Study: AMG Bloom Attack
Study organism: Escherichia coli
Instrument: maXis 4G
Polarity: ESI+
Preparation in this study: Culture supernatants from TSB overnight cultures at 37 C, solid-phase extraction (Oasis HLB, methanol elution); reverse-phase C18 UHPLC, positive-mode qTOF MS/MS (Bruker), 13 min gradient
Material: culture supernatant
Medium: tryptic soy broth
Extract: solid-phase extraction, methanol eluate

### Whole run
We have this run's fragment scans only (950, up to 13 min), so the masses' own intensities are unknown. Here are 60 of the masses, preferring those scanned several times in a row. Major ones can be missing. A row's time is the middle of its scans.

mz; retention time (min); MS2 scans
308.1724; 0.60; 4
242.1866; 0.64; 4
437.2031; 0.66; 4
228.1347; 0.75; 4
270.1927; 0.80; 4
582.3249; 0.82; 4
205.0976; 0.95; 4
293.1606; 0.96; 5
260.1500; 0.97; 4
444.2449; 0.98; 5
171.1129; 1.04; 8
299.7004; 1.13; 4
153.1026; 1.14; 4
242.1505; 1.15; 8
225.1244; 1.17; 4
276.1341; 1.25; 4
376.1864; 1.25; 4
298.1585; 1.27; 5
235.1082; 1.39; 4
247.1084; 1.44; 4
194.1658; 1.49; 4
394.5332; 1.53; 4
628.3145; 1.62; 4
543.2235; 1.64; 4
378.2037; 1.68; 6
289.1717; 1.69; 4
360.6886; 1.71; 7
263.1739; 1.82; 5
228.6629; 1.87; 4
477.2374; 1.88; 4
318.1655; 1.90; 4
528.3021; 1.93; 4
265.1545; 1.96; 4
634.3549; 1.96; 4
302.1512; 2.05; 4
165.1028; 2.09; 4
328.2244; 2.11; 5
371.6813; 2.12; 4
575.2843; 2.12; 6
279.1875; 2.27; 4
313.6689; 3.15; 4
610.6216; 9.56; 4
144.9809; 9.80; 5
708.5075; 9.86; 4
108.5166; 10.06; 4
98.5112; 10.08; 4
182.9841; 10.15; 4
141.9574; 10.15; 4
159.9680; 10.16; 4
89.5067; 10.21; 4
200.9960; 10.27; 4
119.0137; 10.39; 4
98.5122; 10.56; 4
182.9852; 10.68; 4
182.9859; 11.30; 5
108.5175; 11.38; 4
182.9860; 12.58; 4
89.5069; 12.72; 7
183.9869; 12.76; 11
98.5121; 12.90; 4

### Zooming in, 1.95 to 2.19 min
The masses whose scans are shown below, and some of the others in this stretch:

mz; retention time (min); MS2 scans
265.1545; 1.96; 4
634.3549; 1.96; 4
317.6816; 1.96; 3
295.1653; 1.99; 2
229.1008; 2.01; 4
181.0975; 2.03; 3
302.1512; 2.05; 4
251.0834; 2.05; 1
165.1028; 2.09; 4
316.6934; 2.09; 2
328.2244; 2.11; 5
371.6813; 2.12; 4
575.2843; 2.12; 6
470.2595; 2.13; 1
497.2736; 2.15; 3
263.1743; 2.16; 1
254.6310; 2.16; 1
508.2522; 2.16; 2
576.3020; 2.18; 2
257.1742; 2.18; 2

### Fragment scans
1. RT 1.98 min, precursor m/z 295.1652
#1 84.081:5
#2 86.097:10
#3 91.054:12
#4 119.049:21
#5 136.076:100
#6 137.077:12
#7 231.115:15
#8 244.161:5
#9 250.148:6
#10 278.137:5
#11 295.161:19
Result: [M+H]+ of C15H22N2O4; probably H-Tyr-Leu-OH, CC(C)CC(NC(=O)C(N)Cc1ccc(O)cc1)C(=O)O or a near isomer. Class: Carboxylic acids and derivatives.
Peak assignments: 295.161 C15H23N2O4+ (precursor); 278.137 C15H20NO4+ (loss of NH3); 136.076 C8H10NO+; 119.049 C8H7O+; 91.054 C7H7+; 86.097 C5H12N+; 84.081 C5H10N+
Chance of each structure for C15H22N2O4 [M+H]+: 38% H-Tyr-Leu-OH, CC(C)CC(NC(=O)C(N)Cc1ccc(O)cc1)C(=O)O; 9% H-Tyr-Ile-OH, CCC(C)C(NC(=O)C(N)Cc1ccc(O)cc1)C(=O)O; 53% not listed

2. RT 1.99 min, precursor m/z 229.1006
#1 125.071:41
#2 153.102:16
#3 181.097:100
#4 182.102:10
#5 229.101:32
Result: [M+H]+ of C10H16N2O2S; a weak lead is cyclo(methionylpropyl), CSCCC1NC(=O)C2CCCN2C1=O or something close to it.
Peak assignments: 229.101 C10H17N2O2S+ (precursor); 181.097 C9H13N2O2+ (loss of CH4S); 153.102 C8H13N2O+ (loss of C2H4OS); 125.071 C6H9N2O+

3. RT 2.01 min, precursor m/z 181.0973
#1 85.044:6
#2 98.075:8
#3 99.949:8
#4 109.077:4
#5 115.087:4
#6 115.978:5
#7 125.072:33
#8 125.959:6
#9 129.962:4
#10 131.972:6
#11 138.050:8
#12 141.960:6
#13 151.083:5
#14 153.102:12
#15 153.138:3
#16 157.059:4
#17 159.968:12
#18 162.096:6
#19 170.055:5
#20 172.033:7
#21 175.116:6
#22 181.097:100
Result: Ion formula C9H13N2O2+; adduct and structure open. A better scan would help confirm this.

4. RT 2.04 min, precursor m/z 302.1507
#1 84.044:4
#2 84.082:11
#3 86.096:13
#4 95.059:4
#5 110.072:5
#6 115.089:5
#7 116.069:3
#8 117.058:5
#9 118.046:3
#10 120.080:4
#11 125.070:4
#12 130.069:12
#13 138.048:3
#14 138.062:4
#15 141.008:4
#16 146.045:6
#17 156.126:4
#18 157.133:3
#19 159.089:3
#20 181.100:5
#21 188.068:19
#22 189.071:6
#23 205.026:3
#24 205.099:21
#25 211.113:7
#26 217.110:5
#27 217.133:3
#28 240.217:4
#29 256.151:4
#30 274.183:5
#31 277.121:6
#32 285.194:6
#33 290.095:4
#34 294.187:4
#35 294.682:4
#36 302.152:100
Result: Tentative composition C16H20N3O3+.

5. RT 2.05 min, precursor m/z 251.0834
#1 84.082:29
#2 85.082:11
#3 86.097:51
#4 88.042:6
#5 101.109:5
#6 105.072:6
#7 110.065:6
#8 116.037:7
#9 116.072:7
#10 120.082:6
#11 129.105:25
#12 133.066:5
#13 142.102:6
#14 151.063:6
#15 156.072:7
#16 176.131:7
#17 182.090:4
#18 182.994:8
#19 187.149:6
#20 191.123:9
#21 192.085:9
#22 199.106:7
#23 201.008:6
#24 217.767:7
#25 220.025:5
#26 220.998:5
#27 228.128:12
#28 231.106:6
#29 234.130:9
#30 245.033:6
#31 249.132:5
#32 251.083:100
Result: Comes out with scan 2, and the two masses fit one molecule, C10H16N2O2S, as [M+H]+ there and [M+Na]+ here. So this ion is probably C10H16N2NaO2S+.

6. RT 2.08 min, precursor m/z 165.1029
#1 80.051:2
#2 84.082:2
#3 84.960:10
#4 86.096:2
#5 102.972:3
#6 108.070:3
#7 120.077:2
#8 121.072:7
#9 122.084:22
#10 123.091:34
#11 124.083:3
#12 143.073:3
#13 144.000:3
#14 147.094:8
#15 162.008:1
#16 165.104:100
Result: Formula candidates: C9H13N2O+ 0.54. If right, neutral C9H12N2O, [M+H]+. Under C9H13N2O+: assigned product ions: 123.091 C7H11N2+, 84.082 C5H10N+. Neutral losses: C2H2O to 123.091.

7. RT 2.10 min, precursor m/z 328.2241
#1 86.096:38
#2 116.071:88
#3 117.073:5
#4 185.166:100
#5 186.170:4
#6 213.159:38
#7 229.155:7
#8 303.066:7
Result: C16H30N3O4+; most likely C16H29N3O4 as [M+H]+. No structure assigned. Class: Carboxylic acids and derivatives.
Peak assignments: 229.155 C11H21N2O3+ (loss of C5H9NO); 213.159 C11H21N2O2+; 185.166 C10H21N2O+; 116.071 C5H10NO2+; 86.096 C5H12N+
Chance of each structure for C16H29N3O4 [M+H]+: 10% Ile-Val-Pro, CCC(C)C(N)C(=O)NC(C(=O)N1CCCC1C(=O)O)C(C)C; 8% Val-Ile-Pro, CCC(C)C(NC(=O)C(N)C(C)C)C(=O)N1CCCC1C(=O)O; 6% Leu-Val-Pro, CC(C)CC(N)C(=O)NC(C(=O)N1CCCC1C(=O)O)C(C)C; 4% Val-Leu-Pro, CC(C)CC(NC(=O)C(N)C(C)C)C(=O)N1CCCC1C(=O)O; 72% not listed

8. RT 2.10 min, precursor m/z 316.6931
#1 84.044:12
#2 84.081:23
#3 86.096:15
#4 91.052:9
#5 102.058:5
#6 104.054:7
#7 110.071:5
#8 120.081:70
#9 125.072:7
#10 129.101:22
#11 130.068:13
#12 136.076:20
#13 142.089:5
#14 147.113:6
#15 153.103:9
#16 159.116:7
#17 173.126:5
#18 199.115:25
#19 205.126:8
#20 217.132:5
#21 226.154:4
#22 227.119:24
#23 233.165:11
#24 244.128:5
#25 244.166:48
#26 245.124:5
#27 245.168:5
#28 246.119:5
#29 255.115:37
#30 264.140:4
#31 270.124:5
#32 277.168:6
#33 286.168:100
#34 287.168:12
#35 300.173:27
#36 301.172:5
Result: Fragments with one fitting formula: 86.096 C5H12N+, 84.081 C5H10N+. Often a marker: 84.081 (lysine or pipecolate immonium); isomers are possible.

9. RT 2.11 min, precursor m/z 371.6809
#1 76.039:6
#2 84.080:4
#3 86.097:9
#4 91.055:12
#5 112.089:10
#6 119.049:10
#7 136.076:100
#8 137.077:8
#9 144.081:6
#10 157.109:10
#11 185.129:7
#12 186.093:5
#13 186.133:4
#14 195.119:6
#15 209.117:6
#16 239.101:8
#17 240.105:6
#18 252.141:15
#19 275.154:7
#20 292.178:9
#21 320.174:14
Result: Fragments with one fitting formula: 144.081 C10H10N+, 86.097 C5H12N+, 76.039 C2H6NO2+.

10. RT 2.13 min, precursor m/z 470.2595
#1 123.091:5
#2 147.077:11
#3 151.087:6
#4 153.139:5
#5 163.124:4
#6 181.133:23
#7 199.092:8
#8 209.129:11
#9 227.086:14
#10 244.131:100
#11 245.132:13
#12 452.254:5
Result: Tentative composition C21H36N5O7+. Another ion of the same compound would help confirm this.
Peak assignments: 452.254 C21H34N5O6+ (loss of H2O); 209.129 C11H17N2O2+; 199.092 C5H15N2O6+; 181.133 C10H17N2O+; 163.124 C10H15N2+; 153.139 C9H17N2+; 151.087 C8H11N2O+; 147.077 C5H11N2O3+; 123.091 C7H11N2+

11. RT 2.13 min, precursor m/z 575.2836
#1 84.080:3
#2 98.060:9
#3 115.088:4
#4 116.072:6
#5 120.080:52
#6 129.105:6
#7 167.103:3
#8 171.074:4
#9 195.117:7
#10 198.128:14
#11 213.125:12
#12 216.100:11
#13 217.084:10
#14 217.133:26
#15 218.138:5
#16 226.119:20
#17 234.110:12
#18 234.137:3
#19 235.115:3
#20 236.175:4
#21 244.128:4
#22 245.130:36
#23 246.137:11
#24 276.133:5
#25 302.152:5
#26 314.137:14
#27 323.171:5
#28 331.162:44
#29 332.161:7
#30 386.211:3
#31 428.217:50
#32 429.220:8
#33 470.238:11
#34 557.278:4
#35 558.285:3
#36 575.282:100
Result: [M+H]+ of C27H38N6O8; probably NC(=O)CCC(NC(=O)C1CCCN1C(=O)C1CCCN1C(=O)C(N)Cc1ccccc1)C(=O)NC(CO)C(=O)O or a near isomer. Class: Polypeptides.
Peak assignments: 575.282 C27H39N6O8+ (precursor); 470.238 C24H32N5O5+; 276.133 C14H18N3O3+; 244.128 C10H18N3O4+; 236.175 C13H22N3O+; 226.119 C10H16N3O3+; 217.133 C13H17N2O+; 198.128 C14H16N+; 195.117 C15H15+; 120.080 C8H10N+; 116.072 C5H10NO2+; 98.060 C5H8NO+; 84.080 C5H10N+

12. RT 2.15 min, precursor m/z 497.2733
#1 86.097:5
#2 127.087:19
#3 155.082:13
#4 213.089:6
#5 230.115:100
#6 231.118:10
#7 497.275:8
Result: [M+H]+ of C22H36N6O7; a weak lead is CCC(C)C(NC(=O)C1CCCN1C(=O)CN)C(=O)N1CCCC1C(=O)NC(CC(N)=O)C(=O)O or something close to it. Class: Polypeptides.
Peak assignments: 497.275 C22H37N6O7+ (precursor); 155.082 C7H11N2O2+; 127.087 C6H11N2O+; 86.097 C5H12N+

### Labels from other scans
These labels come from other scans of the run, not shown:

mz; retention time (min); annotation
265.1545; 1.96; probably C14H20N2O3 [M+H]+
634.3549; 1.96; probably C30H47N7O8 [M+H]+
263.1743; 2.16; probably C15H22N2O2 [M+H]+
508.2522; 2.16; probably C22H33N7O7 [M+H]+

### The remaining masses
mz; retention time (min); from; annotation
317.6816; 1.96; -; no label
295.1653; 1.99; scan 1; likely H-Tyr-Leu-OH or an isomer, C15H22N2O4 [M+H]+
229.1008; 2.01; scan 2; tentatively cyclo(methionylpropyl) or an isomer, C10H16N2O2S [M+H]+
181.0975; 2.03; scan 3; probably C9H13N2O2+
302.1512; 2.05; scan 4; tentatively C16H20N3O3+
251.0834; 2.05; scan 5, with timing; probably [M+Na]+ of the molecule that gives 229.1008 (tentatively cyclo(methionylpropyl) or an isomer)
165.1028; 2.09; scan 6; no label
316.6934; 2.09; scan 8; no label
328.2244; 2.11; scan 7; probably C16H29N3O4 [M+H]+
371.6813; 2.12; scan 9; no label
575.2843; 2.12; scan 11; likely NC(=O)CCC(NC(=O)C1CCCN1C(=O)C1CCCN1C(=O)C(N)Cc1ccccc1)C(=O)NC(CO)C(=O)O or an isomer, C27H38N6O8 [M+H]+
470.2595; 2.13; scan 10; tentatively C21H36N5O7+
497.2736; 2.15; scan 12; tentatively CCC(C)C(NC(=O)C1CCCN1C(=O)CN)C(=O)N1CCCC1C(=O)NC(CC(N)=O)C(=O)O or an isomer, C22H36N6O7 [M+H]+
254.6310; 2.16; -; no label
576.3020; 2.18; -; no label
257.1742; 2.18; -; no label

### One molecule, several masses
- At 2.01 min, 2 masses probably come from one molecule, tentatively cyclo(methionylpropyl) or an isomer (C10H16N2O2S): 229.1008 [M+H]+ and 251.0834 [M+Na]+.